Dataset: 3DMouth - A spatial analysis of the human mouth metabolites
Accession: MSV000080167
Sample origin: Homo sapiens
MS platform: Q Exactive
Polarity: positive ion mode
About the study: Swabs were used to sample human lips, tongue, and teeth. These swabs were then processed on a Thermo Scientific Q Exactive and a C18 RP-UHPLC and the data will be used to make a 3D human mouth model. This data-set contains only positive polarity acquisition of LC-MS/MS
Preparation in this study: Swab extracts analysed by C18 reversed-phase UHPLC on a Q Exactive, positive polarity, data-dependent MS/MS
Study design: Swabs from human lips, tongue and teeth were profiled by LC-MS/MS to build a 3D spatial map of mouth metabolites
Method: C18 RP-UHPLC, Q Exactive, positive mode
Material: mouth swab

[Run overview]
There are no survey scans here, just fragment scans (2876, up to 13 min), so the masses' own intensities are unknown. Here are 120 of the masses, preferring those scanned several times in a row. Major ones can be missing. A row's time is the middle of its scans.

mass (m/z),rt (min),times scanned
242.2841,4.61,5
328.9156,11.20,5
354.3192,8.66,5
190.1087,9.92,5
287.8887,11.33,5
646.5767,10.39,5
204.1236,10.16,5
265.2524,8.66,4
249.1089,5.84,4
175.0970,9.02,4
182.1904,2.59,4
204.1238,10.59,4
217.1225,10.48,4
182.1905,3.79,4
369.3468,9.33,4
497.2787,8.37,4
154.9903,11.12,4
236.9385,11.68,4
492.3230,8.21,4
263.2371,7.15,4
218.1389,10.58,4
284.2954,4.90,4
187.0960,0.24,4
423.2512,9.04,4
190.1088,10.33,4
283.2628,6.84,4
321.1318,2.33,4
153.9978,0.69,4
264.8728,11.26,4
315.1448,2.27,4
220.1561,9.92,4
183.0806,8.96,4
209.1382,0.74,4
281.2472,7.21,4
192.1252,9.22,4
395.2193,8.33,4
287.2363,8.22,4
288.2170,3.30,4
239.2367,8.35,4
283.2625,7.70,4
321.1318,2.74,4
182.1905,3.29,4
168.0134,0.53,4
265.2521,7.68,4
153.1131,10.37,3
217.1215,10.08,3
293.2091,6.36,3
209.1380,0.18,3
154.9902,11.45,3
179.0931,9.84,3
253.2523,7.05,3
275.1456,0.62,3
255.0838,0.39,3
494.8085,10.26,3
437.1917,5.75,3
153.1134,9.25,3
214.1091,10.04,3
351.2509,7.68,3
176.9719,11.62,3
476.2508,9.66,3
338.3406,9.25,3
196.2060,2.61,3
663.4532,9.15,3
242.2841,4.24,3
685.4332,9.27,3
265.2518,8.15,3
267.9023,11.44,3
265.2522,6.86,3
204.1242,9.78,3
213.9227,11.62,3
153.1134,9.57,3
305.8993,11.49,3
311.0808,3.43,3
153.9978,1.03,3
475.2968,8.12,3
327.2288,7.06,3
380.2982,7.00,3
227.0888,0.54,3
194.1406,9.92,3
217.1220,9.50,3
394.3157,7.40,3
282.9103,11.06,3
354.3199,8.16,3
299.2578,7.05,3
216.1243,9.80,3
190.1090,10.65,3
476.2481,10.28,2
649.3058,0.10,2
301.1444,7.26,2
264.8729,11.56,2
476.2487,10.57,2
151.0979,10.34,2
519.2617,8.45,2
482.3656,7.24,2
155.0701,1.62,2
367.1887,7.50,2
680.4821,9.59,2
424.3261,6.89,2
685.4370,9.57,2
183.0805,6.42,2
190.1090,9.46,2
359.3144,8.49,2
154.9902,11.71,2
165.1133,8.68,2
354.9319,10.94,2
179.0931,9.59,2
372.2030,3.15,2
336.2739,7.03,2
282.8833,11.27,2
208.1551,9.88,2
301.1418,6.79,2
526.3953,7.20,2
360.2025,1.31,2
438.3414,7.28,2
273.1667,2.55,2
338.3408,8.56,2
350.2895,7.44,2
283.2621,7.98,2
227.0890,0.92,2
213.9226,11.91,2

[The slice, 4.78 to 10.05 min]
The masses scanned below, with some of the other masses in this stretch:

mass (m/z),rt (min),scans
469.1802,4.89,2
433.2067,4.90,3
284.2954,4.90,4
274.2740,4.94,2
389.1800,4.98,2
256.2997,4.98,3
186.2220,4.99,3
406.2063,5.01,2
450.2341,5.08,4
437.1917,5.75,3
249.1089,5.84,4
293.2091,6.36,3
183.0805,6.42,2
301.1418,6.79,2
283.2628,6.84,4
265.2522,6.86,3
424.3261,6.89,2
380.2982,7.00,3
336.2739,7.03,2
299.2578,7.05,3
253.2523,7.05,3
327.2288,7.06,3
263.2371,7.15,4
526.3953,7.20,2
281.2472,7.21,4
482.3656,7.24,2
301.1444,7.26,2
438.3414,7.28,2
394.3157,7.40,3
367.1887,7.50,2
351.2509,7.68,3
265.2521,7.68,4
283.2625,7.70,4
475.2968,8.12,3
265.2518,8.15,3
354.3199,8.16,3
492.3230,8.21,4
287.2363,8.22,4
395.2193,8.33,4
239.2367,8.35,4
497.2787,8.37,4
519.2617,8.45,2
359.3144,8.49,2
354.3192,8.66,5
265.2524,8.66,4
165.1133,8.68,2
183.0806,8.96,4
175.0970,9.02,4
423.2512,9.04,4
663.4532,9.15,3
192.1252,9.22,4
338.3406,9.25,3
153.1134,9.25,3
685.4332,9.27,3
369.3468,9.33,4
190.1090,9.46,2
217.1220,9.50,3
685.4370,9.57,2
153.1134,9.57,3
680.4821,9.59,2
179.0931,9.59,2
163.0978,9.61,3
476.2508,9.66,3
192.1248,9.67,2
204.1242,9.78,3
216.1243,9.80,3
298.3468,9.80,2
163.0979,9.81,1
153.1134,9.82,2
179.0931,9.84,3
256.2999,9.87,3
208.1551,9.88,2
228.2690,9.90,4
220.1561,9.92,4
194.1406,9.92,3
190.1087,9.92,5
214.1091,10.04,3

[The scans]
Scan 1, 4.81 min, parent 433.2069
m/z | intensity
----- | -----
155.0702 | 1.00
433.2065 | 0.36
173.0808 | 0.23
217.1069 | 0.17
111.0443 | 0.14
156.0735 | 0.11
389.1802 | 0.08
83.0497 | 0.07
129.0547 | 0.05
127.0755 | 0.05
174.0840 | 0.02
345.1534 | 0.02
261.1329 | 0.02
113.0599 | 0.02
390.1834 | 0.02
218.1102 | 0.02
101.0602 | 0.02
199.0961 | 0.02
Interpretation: Tentatively 1,4,7,14,17,20-hexaoxacyclohexacosane-8,13,21,26-tetrone, O=C1CCCCC(=O)OCCOCCOC(=O)CCCCC(=O)OCCOCCO1 (C20H32O10, [M+H]+).
Assigned peaks:
- 433.2065: C20H33O10+ (precursor)
- 389.1802: C18H29O9+ (C2H4O lost)
- 217.1069: C10H17O5+
- 173.0808: C8H13O4+
- 155.0702: C8H11O3+
- 129.0547: C6H9O3+
- 127.0755: C7H11O2+
- 111.0443: C6H7O2+
- 83.0497: C5H7O+
Chance of each structure for C20H32O10 [M+H]+:
- 1,4,7,14,17,20-hexaoxacyclohexacosane-8,13,21,26-tetrone, O=C1CCCCC(=O)OCCOCCOC(=O)CCCCC(=O)OCCOCCO1, p=0.67
- something else, p=0.33

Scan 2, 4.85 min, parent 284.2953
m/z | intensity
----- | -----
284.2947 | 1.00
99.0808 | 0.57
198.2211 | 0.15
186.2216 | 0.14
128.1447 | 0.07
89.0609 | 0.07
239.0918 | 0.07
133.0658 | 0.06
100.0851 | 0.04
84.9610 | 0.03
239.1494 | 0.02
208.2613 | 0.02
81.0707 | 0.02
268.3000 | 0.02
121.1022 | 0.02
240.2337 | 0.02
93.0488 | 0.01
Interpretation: C18H38NO+; most likely C18H37NO as [M+H]+. No structure assigned.
Assigned peaks:
- 284.2947: C18H38NO+ (precursor)
- 198.2211: C13H28N+ (C5H10O lost)
- 186.2216: C12H28N+ (C6H10O lost)
- 128.1447: C8H18N+
- 99.0808: C6H11O+

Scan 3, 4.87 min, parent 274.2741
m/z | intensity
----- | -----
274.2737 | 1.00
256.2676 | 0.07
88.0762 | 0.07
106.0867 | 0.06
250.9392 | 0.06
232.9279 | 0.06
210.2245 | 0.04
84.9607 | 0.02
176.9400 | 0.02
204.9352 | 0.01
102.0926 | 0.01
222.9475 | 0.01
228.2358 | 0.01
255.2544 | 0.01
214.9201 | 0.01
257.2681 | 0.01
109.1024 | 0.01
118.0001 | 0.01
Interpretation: Composition C16H36NO2+; not identified further. This scan alone may not settle the call.

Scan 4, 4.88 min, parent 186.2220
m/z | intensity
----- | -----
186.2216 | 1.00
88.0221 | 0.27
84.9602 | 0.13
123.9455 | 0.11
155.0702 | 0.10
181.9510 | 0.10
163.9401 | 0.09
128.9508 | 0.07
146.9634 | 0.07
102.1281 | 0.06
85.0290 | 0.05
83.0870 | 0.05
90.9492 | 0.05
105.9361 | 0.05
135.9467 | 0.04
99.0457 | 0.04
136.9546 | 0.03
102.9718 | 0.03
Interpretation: Tentative composition C12H28N+. Possibly formed in the source.

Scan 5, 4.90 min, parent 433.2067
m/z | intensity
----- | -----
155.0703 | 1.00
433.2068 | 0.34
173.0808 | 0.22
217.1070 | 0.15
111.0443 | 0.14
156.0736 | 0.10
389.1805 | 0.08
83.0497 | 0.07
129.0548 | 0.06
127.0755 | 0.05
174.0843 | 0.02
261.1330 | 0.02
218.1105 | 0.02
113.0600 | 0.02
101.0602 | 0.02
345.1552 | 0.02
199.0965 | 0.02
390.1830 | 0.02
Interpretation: Tentatively 1,4,7,14,17,20-hexaoxacyclohexacosane-8,13,21,26-tetrone, O=C1CCCCC(=O)OCCOCCOC(=O)CCCCC(=O)OCCOCCO1 (C20H32O10, [M+H]+). Class: Carboxylic acids and derivatives.
Assigned peaks:
- 433.2068: C20H33O10+ (precursor)
- 389.1805: C18H29O9+ (C2H4O lost)
- 217.1070: C10H17O5+
- 173.0808: C8H13O4+
- 155.0703: C8H11O3+
- 129.0548: C6H9O3+
- 127.0755: C7H11O2+
- 111.0443: C6H7O2+
- 83.0497: C5H7O+
Chance of each structure for C20H32O10 [M+H]+:
- 1,4,7,14,17,20-hexaoxacyclohexacosane-8,13,21,26-tetrone, O=C1CCCCC(=O)OCCOCCOC(=O)CCCCC(=O)OCCOCCO1, p=0.67
- something else, p=0.33

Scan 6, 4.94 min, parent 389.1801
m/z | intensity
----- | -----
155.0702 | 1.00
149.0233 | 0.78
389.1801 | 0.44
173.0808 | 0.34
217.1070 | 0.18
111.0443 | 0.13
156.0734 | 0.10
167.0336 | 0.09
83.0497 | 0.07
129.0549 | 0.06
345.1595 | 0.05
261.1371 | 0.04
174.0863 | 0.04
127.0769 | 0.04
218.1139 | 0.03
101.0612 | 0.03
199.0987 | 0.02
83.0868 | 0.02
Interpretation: Tentatively 1,4,7,14,17-pentaoxacyclotricosane-8,13,18,23-tetrone, O=C1CCCCC(=O)OCCOC(=O)CCCCC(=O)OCCOCCO1 (C18H28O9, [M+H]+).
Assigned peaks:
- 389.1801: C18H29O9+ (precursor)
- 345.1595: C16H25O8+ (C2H4O lost)
- 217.1070: C10H17O5+
- 173.0808: C8H13O4+
- 167.0336: C8H7O4+
- 155.0702: C8H11O3+
- 149.0233: C8H5O3+
- 129.0549: C6H9O3+
- 111.0443: C6H7O2+
- 83.0497: C5H7O+
Chance of each structure for C18H28O9 [M+H]+:
- 1,4,7,14,17-pentaoxacyclotricosane-8,13,18,23-tetrone, O=C1CCCCC(=O)OCCOC(=O)CCCCC(=O)OCCOCCO1, p=0.65
- something else, p=0.35

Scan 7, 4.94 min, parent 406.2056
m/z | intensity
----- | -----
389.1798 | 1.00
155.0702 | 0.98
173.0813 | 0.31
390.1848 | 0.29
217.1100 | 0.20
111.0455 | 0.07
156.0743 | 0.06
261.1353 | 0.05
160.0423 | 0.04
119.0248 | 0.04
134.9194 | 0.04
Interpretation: [M+NH4]+ of C18H28O9; a weak lead is 1,4,7,14,17-pentaoxacyclotricosane-8,13,18,23-tetrone, O=C1CCCCC(=O)OCCOC(=O)CCCCC(=O)OCCOCCO1 or something close to it.
Assigned peaks:
- 389.1798: C18H29O9+ (NH3 lost)
- 261.1353: C12H21O6+
- 217.1100: C10H17O5+
- 173.0813: C8H13O4+
- 155.0702: C8H11O3+
- 111.0455: C6H7O2+
Chance of each structure for C18H28O9 [M+NH4]+:
- 1,4,7,14,17-pentaoxacyclotricosane-8,13,18,23-tetrone, O=C1CCCCC(=O)OCCOC(=O)CCCCC(=O)OCCOCCO1, p=0.38
- something else, p=0.62

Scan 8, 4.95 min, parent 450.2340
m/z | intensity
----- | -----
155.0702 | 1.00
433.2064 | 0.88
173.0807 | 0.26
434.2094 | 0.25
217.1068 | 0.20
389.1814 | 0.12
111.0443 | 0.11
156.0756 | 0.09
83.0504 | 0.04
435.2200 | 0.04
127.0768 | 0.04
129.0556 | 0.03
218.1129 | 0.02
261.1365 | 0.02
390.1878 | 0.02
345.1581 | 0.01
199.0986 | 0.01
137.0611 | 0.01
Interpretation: [M+NH4]+ of C20H32O10, probably 1,4,7,14,17,20-hexaoxacyclohexacosane-8,13,21,26-tetrone, O=C1CCCCC(=O)OCCOCCOC(=O)CCCCC(=O)OCCOCCO1.
Assigned peaks:
- 433.2064: C20H33O10+ (NH3 lost)
- 389.1814: C18H29O9+ (C2H7NO lost)
- 217.1068: C10H17O5+
- 173.0807: C8H13O4+
- 155.0702: C8H11O3+
- 111.0443: C6H7O2+
- 83.0504: C5H7O+
Chance of each structure for C20H32O10 [M+NH4]+:
- 1,4,7,14,17,20-hexaoxacyclohexacosane-8,13,21,26-tetrone, O=C1CCCCC(=O)OCCOCCOC(=O)CCCCC(=O)OCCOCCO1, p=0.74
- something else, p=0.26

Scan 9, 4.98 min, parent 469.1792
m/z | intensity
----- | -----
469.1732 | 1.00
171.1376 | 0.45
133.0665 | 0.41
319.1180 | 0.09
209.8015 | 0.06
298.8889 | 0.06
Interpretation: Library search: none. Candidate ion formulas, none certain: C26H30O6P+, score 0.16.

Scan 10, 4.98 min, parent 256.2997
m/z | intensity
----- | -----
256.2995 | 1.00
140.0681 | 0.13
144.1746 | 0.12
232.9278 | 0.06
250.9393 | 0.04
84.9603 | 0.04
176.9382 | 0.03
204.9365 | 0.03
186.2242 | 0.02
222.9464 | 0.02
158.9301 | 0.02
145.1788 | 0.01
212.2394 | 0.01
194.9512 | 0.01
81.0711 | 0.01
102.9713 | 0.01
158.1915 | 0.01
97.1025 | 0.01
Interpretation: Composition C17H38N+; not identified further. This scan alone may not settle the call.

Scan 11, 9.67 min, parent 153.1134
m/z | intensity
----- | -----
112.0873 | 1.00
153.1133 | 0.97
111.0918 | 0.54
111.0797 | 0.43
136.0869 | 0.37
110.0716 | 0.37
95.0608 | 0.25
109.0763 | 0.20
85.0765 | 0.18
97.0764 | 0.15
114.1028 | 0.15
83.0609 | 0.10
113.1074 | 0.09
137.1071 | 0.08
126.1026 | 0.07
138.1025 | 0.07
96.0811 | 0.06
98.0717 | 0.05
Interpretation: Composition C7H13N4+; not identified further.
Assigned peaks:
- 153.1133: C7H13N4+ (precursor)
- 136.0869: C7H10N3+ (NH3 lost)
- 126.1026: C6H12N3+ (HCN lost)
- 114.1028: C5H12N3+ (C2HN lost)
- 113.1074: C6H13N2+ (CN2 lost)
- 112.0873: C5H10N3+ (C2H3N lost)
- 111.0918: C6H11N2+ (CH2N2 lost)
- 110.0716: C5H8N3+ (C2H5N lost)
- 109.0763: C6H9N2+ (CH4N2 lost)
- 98.0717: C4H8N3+ (C3H5N lost)
- 97.0764: C5H9N2+ (C2H4N2 lost)
- 96.0811: C6H10N+ (CH3N3 lost)
- 95.0608: C5H7N2+ (C2H6N2 lost)
- 85.0765: C4H9N2+ (C3H4N2 lost)
- 83.0609: C4H7N2+ (C3H6N2 lost)

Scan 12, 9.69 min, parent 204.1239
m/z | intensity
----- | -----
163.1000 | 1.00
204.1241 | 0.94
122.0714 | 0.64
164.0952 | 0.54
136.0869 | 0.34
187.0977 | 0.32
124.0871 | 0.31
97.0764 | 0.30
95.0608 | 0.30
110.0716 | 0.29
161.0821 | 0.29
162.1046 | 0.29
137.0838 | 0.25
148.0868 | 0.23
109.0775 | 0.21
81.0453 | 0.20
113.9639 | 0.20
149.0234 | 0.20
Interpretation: Composition C10H14N5+; not identified further.
Assigned peaks:
- 204.1241: C10H14N5+ (precursor)
- 187.0977: C10H11N4+ (NH3 lost)
- 164.0952: C7H10N5+ (C3H4 lost)
- 163.1000: C8H11N4+ (C2H3N lost)
- 162.1046: C9H12N3+ (CH2N2 lost)
- 161.0821: C8H9N4+ (C2H5N lost)
- 148.0868: C8H10N3+ (C2H4N2 lost)
- 137.0838: C6H9N4+ (C4H5N lost)
- 136.0869: C7H10N3+ (C3H4N2 lost)
- 124.0871: C6H10N3+ (C4H4N2 lost)
- 122.0714: C6H8N3+ (C4H6N2 lost)
- 110.0716: C5H8N3+ (C5H6N2 lost)
- 109.0775: C6H9N2+ (C4H5N3 lost)
- 97.0764: C5H9N2+
- 95.0608: C5H7N2+
- 81.0453: C4H5N2+

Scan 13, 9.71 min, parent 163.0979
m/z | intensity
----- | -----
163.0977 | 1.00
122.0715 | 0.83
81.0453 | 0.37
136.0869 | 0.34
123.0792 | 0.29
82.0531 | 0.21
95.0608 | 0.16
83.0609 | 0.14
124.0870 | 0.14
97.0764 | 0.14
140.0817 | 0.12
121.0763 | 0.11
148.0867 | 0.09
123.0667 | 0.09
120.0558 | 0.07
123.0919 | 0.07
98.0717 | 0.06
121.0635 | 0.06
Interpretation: Composition C8H11N4+; not identified further.
Assigned peaks:
- 163.0977: C8H11N4+ (precursor)
- 136.0869: C7H10N3+ (HCN lost)
- 124.0870: C6H10N3+ (C2HN lost)
- 123.0919: C7H11N2+ (CN2 lost)
- 123.0667: C5H7N4+ (C3H4 lost)
- 122.0715: C6H8N3+ (C2H3N lost)
- 121.0763: C7H9N2+ (CH2N2 lost)
- 120.0558: C6H6N3+ (C2H5N lost)
- 98.0717: C4H8N3+ (C4H3N lost)
- 97.0764: C5H9N2+ (C3H2N2 lost)
- 95.0608: C5H7N2+ (C3H4N2 lost)
- 83.0609: C4H7N2+ (C4H4N2 lost)
- 81.0453: C4H5N2+ (C4H6N2 lost)

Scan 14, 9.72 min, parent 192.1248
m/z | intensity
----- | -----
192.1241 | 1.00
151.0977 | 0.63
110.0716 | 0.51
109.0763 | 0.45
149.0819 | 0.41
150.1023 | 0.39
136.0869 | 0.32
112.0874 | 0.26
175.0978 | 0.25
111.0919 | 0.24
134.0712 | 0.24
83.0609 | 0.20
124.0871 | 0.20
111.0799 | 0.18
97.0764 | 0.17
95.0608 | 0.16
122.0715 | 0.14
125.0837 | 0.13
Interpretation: Composition C9H14N5+; not identified further.
Assigned peaks:
- 192.1241: C9H14N5+ (precursor)
- 175.0978: C9H11N4+ (NH3 lost)
- 151.0977: C7H11N4+ (C2H3N lost)
- 150.1023: C8H12N3+ (CH2N2 lost)
- 149.0819: C7H9N4+ (C2H5N lost)
- 136.0869: C7H10N3+ (C2H4N2 lost)
- 134.0712: C7H8N3+ (C2H6N2 lost)
- 125.0837: C5H9N4+ (C4H5N lost)
- 124.0871: C6H10N3+ (C3H4N2 lost)
- 122.0715: C6H8N3+ (C3H6N2 lost)
- 112.0874: C5H10N3+ (C4H4N2 lost)
- 111.0919: C6H11N2+ (C3H3N3 lost)
- 110.0716: C5H8N3+ (C4H6N2 lost)
- 109.0763: C6H9N2+ (C3H5N3 lost)
- 97.0764: C5H9N2+ (C4H5N3 lost)
- 95.0608: C5H7N2+ (C4H7N3 lost)
- 83.0609: C4H7N2+

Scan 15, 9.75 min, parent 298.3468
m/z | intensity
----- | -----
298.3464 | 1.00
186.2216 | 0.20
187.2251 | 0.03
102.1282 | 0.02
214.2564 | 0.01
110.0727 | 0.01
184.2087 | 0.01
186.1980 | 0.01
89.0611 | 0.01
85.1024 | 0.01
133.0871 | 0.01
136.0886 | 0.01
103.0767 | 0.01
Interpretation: Composition C20H44N+; not identified further.
Assigned peaks:
- 298.3464: C20H44N+ (precursor)
- 186.2216: C12H28N+
- 102.1282: C6H16N+

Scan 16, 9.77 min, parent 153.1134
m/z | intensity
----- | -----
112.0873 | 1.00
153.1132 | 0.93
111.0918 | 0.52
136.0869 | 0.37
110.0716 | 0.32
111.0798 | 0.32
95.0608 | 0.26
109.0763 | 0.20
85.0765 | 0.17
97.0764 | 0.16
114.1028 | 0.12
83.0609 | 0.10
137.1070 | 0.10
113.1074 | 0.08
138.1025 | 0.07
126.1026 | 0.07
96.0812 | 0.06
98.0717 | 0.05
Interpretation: Composition C7H13N4+; not identified further.
Assigned peaks:
- 153.1132: C7H13N4+ (precursor)
- 136.0869: C7H10N3+ (NH3 lost)
- 126.1026: C6H12N3+ (HCN lost)
- 114.1028: C5H12N3+ (C2HN lost)
- 113.1074: C6H13N2+ (CN2 lost)
- 112.0873: C5H10N3+ (C2H3N lost)
- 111.0918: C6H11N2+ (CH2N2 lost)
- 110.0716: C5H8N3+ (C2H5N lost)
- 109.0763: C6H9N2+ (CH4N2 lost)
- 98.0717: C4H8N3+ (C3H5N lost)
- 97.0764: C5H9N2+ (C2H4N2 lost)
- 96.0812: C6H10N+ (CH3N3 lost)
- 95.0608: C5H7N2+ (C2H6N2 lost)
- 85.0765: C4H9N2+ (C3H4N2 lost)
- 83.0609: C4H7N2+ (C3H6N2 lost)

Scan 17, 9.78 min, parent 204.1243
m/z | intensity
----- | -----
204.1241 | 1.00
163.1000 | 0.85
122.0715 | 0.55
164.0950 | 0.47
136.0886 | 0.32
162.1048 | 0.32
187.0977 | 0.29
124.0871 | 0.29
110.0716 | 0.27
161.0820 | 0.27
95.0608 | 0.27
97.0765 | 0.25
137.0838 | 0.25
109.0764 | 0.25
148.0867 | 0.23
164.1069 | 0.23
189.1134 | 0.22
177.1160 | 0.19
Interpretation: Composition C10H14N5+; not identified further.
Assigned peaks:
- 204.1241: C10H14N5+ (precursor)
- 187.0977: C10H11N4+ (NH3 lost)
- 177.1160: C9H13N4+ (HCN lost)
- 164.0950: C7H10N5+ (C3H4 lost)
- 163.1000: C8H11N4+ (C2H3N lost)
- 162.1048: C9H12N3+ (CH2N2 lost)
- 161.0820: C8H9N4+ (C2H5N lost)
- 148.0867: C8H10N3+ (C2H4N2 lost)
- 137.0838: C6H9N4+ (C4H5N lost)
- 136.0886: C7H10N3+ (C3H4N2 lost)
- 124.0871: C6H10N3+ (C4H4N2 lost)
- 122.0715: C6H8N3+ (C4H6N2 lost)
- 110.0716: C5H8N3+ (C5H6N2 lost)
- 109.0764: C6H9N2+ (C4H5N3 lost)
- 97.0765: C5H9N2+
- 95.0608: C5H7N2+

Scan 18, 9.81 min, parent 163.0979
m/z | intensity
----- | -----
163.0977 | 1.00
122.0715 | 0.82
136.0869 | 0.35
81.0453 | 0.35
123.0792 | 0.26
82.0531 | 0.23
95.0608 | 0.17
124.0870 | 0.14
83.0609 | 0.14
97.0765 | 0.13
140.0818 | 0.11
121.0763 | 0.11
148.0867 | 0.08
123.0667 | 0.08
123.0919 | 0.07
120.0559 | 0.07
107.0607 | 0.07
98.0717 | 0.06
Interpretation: Composition C8H11N4+; not identified further.
Assigned peaks:
- 163.0977: C8H11N4+ (precursor)
- 136.0869: C7H10N3+ (HCN lost)
- 124.0870: C6H10N3+ (C2HN lost)
- 123.0919: C7H11N2+ (CN2 lost)
- 123.0667: C5H7N4+ (C3H4 lost)
- 122.0715: C6H8N3+ (C2H3N lost)
- 121.0763: C7H9N2+ (CH2N2 lost)
- 120.0559: C6H6N3+ (C2H5N lost)
- 107.0607: C6H7N2+ (C2H4N2 lost)
- 98.0717: C4H8N3+ (C4H3N lost)
- 97.0765: C5H9N2+ (C3H2N2 lost)
- 95.0608: C5H7N2+ (C3H4N2 lost)
- 83.0609: C4H7N2+ (C4H4N2 lost)
- 81.0453: C4H5N2+ (C4H6N2 lost)

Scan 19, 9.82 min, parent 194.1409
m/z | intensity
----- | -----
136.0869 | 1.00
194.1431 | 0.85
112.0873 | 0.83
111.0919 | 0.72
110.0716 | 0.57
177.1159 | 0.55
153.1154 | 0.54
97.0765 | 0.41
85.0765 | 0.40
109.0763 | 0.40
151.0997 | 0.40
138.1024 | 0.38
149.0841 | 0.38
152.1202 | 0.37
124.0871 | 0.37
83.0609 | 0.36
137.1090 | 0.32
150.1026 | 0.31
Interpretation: Composition C9H16N5+; not identified further.
Assigned peaks:
- 194.1431: C9H16N5+ (precursor)
- 177.1159: C9H13N4+ (NH3 lost)
- 153.1154: C7H13N4+ (C2H3N lost)
- 152.1202: C8H14N3+ (CH2N2 lost)
- 151.0997: C7H11N4+ (C2H5N lost)
- 150.1026: C8H12N3+ (CH4N2 lost)
- 149.0841: C7H9N4+ (C2H7N lost)
- 138.1024: C7H12N3+ (C2H4N2 lost)
- 137.1090: C8H13N2+ (CH3N3 lost)
- 136.0869: C7H10N3+ (C2H6N2 lost)
- 124.0871: C6H10N3+ (C3H6N2 lost)
- 112.0873: C5H10N3+ (C4H6N2 lost)
- 111.0919: C6H11N2+ (C3H5N3 lost)
- 110.0716: C5H8N3+ (C4H8N2 lost)
- 109.0763: C6H9N2+ (C3H7N3 lost)
- 97.0765: C5H9N2+ (C4H7N3 lost)
- 85.0765: C4H9N2+
- 83.0609: C4H7N2+

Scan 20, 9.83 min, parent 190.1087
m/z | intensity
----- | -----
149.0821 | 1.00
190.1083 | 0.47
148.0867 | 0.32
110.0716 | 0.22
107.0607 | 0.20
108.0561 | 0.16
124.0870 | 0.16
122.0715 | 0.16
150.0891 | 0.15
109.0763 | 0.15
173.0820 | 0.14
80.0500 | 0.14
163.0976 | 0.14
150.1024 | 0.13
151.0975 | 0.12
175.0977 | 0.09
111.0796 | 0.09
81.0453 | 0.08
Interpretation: Composition C9H12N5+; not identified further.
Assigned peaks:
- 190.1083: C9H12N5+ (precursor)
- 173.0820: C9H9N4+ (NH3 lost)
- 163.0976: C8H11N4+ (HCN lost)
- 151.0975: C7H11N4+ (C2HN lost)
- 150.1024: C8H12N3+ (CN2 lost)
- 149.0821: C7H9N4+ (C2H3N lost)
- 148.0867: C8H10N3+ (CH2N2 lost)
- 124.0870: C6H10N3+ (C3H2N2 lost)
- 122.0715: C6H8N3+ (C3H4N2 lost)
- 110.0716: C5H8N3+ (C4H4N2 lost)
- 109.0763: C6H9N2+ (C3H3N3 lost)
- 108.0561: C5H6N3+ (C4H6N2 lost)
- 107.0607: C6H7N2+ (C3H5N3 lost)
- 81.0453: C4H5N2+
- 80.0500: C5H6N+

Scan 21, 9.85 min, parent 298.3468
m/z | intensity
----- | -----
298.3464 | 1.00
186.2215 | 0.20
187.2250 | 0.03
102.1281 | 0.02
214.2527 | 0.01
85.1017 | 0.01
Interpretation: Composition C20H44N+; not identified further.
Assigned peaks:
- 298.3464: C20H44N+ (precursor)
- 186.2215: C12H28N+
- 102.1281: C6H16N+

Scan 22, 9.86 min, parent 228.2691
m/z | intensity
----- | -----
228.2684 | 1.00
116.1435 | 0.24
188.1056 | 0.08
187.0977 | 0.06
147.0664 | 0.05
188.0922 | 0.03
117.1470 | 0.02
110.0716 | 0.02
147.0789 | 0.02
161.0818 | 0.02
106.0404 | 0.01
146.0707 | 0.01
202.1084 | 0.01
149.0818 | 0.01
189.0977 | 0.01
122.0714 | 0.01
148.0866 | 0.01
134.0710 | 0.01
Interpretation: Composition C15H34N+; not identified further.
Assigned peaks:
- 228.2684: C15H34N+ (precursor)
- 116.1435: C7H18N+

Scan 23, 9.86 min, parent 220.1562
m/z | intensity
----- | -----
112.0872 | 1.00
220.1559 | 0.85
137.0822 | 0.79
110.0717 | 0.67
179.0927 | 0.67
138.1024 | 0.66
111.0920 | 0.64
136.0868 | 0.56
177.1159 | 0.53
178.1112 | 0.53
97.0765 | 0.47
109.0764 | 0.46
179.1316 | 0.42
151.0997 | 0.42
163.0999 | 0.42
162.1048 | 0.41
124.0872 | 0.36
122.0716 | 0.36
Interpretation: Tentative composition C11H18N5+.
Assigned peaks:
- 220.1559: C11H18N5+ (precursor)
- 179.1316: C9H15N4+ (C2H3N lost)
- 178.1112: C8H12N5+ (C3H6 lost)
- 177.1159: C9H13N4+ (C2H5N lost)
- 163.0999: C8H11N4+ (C3H7N lost)
- 162.1048: C9H12N3+ (C2H6N2 lost)
- 151.0997: C7H11N4+ (C4H7N lost)
- 138.1024: C7H12N3+ (C4H6N2 lost)
- 137.0822: C6H9N4+ (C5H9N lost)
- 136.0868: C7H10N3+ (C4H8N2 lost)
- 124.0872: C6H10N3+ (C5H8N2 lost)
- 122.0716: C6H8N3+ (C5H10N2 lost)
- 112.0872: C5H10N3+
- 111.0920: C6H11N2+
- 110.0717: C5H8N3+
- 109.0764: C6H9N2+
- 97.0765: C5H9N2+

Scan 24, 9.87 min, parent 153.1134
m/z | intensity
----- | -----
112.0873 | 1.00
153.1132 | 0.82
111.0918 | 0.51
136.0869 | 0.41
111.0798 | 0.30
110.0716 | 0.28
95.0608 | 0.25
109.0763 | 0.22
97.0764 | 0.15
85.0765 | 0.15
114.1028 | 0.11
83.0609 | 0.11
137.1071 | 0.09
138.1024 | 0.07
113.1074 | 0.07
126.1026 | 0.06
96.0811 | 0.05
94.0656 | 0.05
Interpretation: Composition C7H13N4+; not identified further.
Assigned peaks:
- 153.1132: C7H13N4+ (precursor)
- 136.0869: C7H10N3+ (NH3 lost)
- 126.1026: C6H12N3+ (HCN lost)
- 114.1028: C5H12N3+ (C2HN lost)
- 113.1074: C6H13N2+ (CN2 lost)
- 112.0873: C5H10N3+ (C2H3N lost)
- 111.0918: C6H11N2+ (CH2N2 lost)
- 110.0716: C5H8N3+ (C2H5N lost)
- 109.0763: C6H9N2+ (CH4N2 lost)
- 97.0764: C5H9N2+ (C2H4N2 lost)
- 96.0811: C6H10N+ (CH3N3 lost)
- 95.0608: C5H7N2+ (C2H6N2 lost)
- 94.0656: C6H8N+ (CH5N3 lost)
- 85.0765: C4H9N2+ (C3H4N2 lost)
- 83.0609: C4H7N2+ (C3H6N2 lost)

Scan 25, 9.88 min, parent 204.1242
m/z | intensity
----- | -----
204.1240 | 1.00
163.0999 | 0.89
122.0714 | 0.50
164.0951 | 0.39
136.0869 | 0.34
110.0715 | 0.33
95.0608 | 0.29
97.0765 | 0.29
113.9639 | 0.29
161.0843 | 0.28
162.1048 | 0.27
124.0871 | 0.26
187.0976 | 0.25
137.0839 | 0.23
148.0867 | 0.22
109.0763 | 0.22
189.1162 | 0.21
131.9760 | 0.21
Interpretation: Composition C10H14N5+; not identified further.
Assigned peaks:
- 204.1240: C10H14N5+ (precursor)
- 187.0976: C10H11N4+ (NH3 lost)
- 164.0951: C7H10N5+ (C3H4 lost)
- 163.0999: C8H11N4+ (C2H3N lost)
- 162.1048: C9H12N3+ (CH2N2 lost)
- 161.0843: C8H9N4+ (C2H5N lost)
- 148.0867: C8H10N3+ (C2H4N2 lost)
- 137.0839: C6H9N4+ (C4H5N lost)
- 136.0869: C7H10N3+ (C3H4N2 lost)
- 124.0871: C6H10N3+ (C4H4N2 lost)
- 122.0714: C6H8N3+ (C4H6N2 lost)
- 110.0715: C5H8N3+ (C5H6N2 lost)
- 109.0763: C6H9N2+ (C4H5N3 lost)
- 97.0765: C5H9N2+
- 95.0608: C5H7N2+

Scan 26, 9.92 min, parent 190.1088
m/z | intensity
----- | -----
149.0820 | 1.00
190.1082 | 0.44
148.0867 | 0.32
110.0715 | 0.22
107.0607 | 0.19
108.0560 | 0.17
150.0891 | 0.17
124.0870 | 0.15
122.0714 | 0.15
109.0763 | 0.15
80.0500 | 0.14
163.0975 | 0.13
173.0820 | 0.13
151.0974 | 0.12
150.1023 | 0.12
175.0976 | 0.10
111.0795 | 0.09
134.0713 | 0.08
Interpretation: Composition C9H12N5+; not identified further.
Assigned peaks:
- 190.1082: C9H12N5+ (precursor)
- 173.0820: C9H9N4+ (NH3 lost)
- 163.0975: C8H11N4+ (HCN lost)
- 151.0974: C7H11N4+ (C2HN lost)
- 150.1023: C8H12N3+ (CN2 lost)
- 149.0820: C7H9N4+ (C2H3N lost)
- 148.0867: C8H10N3+ (CH2N2 lost)
- 134.0713: C7H8N3+ (C2H4N2 lost)
- 124.0870: C6H10N3+ (C3H2N2 lost)
- 122.0714: C6H8N3+ (C3H4N2 lost)
- 110.0715: C5H8N3+ (C4H4N2 lost)
- 109.0763: C6H9N2+ (C3H3N3 lost)
- 108.0560: C5H6N3+ (C4H6N2 lost)
- 107.0607: C6H7N2+ (C3H5N3 lost)
- 80.0500: C5H6N+

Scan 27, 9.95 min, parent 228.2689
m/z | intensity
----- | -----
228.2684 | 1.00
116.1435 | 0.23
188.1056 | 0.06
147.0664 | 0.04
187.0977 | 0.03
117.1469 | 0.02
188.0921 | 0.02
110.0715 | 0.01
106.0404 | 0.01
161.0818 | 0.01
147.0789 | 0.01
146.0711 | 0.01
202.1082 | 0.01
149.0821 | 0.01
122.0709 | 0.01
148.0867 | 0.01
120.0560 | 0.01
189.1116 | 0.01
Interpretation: Composition C15H34N+; not identified further.
Assigned peaks:
- 228.2684: C15H34N+ (precursor)
- 116.1435: C7H18N+

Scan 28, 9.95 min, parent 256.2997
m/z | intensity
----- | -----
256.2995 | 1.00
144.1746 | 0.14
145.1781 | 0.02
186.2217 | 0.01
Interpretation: Composition C17H38N+; not identified further.
Assigned peaks:
- 256.2995: C17H38N+ (precursor)
- 186.2217: C12H28N+ (C5H10 lost)
- 144.1746: C9H22N+

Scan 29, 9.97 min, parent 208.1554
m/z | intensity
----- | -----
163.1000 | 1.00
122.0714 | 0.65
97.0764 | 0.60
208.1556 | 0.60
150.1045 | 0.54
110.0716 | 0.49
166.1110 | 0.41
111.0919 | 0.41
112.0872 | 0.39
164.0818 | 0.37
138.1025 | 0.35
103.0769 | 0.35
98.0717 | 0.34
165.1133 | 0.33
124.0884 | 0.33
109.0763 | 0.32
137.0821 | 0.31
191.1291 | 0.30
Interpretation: Composition C10H18N5+; not identified further.
Assigned peaks:
- 208.1556: C10H18N5+ (precursor)
- 191.1291: C10H15N4+ (NH3 lost)
- 166.1110: C7H12N5+ (C3H6 lost)
- 165.1133: C8H13N4+ (C2H5N lost)
- 163.1000: C8H11N4+ (C2H7N lost)
- 150.1045: C8H12N3+ (C2H6N2 lost)
- 138.1025: C7H12N3+ (C3H6N2 lost)
- 137.0821: C6H9N4+ (C4H9N lost)
- 124.0884: C6H10N3+ (C4H8N2 lost)
- 122.0714: C6H8N3+ (C4H10N2 lost)
- 112.0872: C5H10N3+ (C5H8N2 lost)
- 111.0919: C6H11N2+ (C4H7N3 lost)
- 110.0716: C5H8N3+ (C5H10N2 lost)
- 109.0763: C6H9N2+ (C4H9N3 lost)
- 98.0717: C4H8N3+
- 97.0764: C5H9N2+

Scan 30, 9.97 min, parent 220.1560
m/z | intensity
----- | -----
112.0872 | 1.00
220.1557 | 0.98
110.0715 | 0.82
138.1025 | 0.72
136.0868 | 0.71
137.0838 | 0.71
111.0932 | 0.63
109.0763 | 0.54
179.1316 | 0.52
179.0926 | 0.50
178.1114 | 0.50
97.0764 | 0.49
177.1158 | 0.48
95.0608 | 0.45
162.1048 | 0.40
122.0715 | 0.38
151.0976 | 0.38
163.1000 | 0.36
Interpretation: Tentative composition C11H18N5+.
Assigned peaks:
- 220.1557: C11H18N5+ (precursor)
- 179.1316: C9H15N4+ (C2H3N lost)
- 178.1114: C8H12N5+ (C3H6 lost)
- 177.1158: C9H13N4+ (C2H5N lost)
- 163.1000: C8H11N4+ (C3H7N lost)
- 162.1048: C9H12N3+ (C2H6N2 lost)
- 151.0976: C7H11N4+ (C4H7N lost)
- 138.1025: C7H12N3+ (C4H6N2 lost)
- 137.0838: C6H9N4+ (C5H9N lost)
- 136.0868: C7H10N3+ (C4H8N2 lost)
- 122.0715: C6H8N3+ (C5H10N2 lost)
- 112.0872: C5H10N3+
- 111.0932: C6H11N2+
- 110.0715: C5H8N3+
- 109.0763: C6H9N2+
- 97.0764: C5H9N2+
- 95.0608: C5H7N2+

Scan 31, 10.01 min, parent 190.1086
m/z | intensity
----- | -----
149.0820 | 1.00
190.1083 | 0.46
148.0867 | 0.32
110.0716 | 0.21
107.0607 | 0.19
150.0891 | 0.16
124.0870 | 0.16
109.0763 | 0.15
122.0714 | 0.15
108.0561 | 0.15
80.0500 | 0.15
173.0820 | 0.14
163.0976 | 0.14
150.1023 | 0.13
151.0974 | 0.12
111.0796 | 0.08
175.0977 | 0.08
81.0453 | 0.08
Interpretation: Composition C9H12N5+; not identified further.
Assigned peaks:
- 190.1083: C9H12N5+ (precursor)
- 173.0820: C9H9N4+ (NH3 lost)
- 163.0976: C8H11N4+ (HCN lost)
- 151.0974: C7H11N4+ (C2HN lost)
- 150.1023: C8H12N3+ (CN2 lost)
- 149.0820: C7H9N4+ (C2H3N lost)
- 148.0867: C8H10N3+ (CH2N2 lost)
- 124.0870: C6H10N3+ (C3H2N2 lost)
- 122.0714: C6H8N3+ (C3H4N2 lost)
- 110.0716: C5H8N3+ (C4H4N2 lost)
- 109.0763: C6H9N2+ (C3H3N3 lost)
- 108.0561: C5H6N3+ (C4H6N2 lost)
- 107.0607: C6H7N2+ (C3H5N3 lost)
- 81.0453: C4H5N2+
- 80.0500: C5H6N+

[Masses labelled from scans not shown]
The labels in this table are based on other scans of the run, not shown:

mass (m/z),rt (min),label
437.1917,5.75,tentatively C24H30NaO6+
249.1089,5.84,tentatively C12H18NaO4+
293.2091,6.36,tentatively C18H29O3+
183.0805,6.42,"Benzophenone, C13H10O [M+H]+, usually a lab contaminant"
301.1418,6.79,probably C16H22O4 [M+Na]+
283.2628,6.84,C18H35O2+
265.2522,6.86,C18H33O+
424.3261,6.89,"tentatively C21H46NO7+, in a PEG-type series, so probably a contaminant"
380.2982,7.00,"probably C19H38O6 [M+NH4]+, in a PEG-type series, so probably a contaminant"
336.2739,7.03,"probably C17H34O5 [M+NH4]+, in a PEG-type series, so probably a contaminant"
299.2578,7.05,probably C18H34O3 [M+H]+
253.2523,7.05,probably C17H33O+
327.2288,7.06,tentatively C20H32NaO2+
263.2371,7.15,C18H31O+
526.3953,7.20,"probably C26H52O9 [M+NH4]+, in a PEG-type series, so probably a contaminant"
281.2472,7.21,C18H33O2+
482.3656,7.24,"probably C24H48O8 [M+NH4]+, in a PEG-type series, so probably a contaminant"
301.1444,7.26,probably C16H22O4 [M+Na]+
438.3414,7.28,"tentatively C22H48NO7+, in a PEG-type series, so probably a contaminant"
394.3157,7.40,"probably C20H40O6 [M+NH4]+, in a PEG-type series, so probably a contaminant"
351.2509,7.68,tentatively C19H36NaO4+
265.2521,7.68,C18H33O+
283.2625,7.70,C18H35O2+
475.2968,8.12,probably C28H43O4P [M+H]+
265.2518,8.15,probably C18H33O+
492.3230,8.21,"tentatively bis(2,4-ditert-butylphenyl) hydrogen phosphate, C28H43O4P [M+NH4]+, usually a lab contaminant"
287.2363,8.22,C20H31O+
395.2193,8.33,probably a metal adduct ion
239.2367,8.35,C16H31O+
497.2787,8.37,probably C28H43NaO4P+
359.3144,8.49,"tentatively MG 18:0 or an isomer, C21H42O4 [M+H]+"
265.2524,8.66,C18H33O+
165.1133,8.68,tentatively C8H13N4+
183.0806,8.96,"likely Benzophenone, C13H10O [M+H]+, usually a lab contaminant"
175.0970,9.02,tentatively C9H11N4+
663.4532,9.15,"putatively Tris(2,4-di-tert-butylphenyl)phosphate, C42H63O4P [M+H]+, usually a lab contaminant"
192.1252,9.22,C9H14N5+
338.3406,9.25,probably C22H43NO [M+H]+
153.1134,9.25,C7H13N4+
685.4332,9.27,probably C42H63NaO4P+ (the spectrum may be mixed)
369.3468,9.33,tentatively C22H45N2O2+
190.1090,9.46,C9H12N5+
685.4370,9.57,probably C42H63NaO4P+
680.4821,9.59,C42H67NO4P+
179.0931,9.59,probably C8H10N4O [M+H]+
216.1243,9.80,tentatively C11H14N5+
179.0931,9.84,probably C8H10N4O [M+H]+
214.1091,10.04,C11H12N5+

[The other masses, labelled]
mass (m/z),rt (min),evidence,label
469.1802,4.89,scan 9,unassigned
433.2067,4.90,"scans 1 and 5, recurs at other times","tentatively 1,4,7,14,17,20-hexaoxacyclohexacosane-8,13,21,26-tetrone, C20H32O10 [M+H]+, usually a lab contaminant (perhaps background, or a peak's tail)"
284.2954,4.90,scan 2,probably C18H37NO [M+H]+
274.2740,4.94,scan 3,probably C16H36NO2+
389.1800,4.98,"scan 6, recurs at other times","tentatively 1,4,7,14,17-pentaoxacyclotricosane-8,13,18,23-tetrone, C18H28O9 [M+H]+, usually a lab contaminant (perhaps background, or a peak's tail)"
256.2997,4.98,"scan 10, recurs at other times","probably C17H38N+ (perhaps background, or a peak's tail)"
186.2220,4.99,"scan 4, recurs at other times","tentatively C12H28N+ (perhaps background, or a peak's tail)"
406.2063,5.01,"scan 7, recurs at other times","tentatively 1,4,7,14,17-pentaoxacyclotricosane-8,13,18,23-tetrone or an isomer, C18H28O9 [M+NH4]+, usually a lab contaminant (perhaps background, or a peak's tail)"
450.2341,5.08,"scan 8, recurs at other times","likely 1,4,7,14,17,20-hexaoxacyclohexacosane-8,13,21,26-tetrone, C20H32O10 [M+NH4]+, usually a lab contaminant (perhaps background, or a peak's tail)"
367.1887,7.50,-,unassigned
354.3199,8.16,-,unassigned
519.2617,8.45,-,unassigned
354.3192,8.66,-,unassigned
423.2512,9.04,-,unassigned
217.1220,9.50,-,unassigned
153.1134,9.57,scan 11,C7H13N4+
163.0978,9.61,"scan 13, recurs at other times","C8H11N4+ (perhaps background, or a peak's tail)"
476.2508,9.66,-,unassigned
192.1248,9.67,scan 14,C9H14N5+
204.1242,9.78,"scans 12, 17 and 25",C10H14N5+
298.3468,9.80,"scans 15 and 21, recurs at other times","C20H44N+ (perhaps background, or a peak's tail)"
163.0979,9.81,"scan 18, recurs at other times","C8H11N4+ (perhaps background, or a peak's tail)"
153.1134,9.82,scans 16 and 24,C7H13N4+
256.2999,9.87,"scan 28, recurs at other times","C17H38N+ (perhaps background, or a peak's tail)"
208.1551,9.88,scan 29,C10H18N5+
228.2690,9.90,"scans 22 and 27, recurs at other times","C15H34N+ (perhaps background, or a peak's tail)"
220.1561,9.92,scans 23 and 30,tentatively C11H18N5+
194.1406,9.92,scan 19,C9H16N5+
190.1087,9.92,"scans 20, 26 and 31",C9H12N5+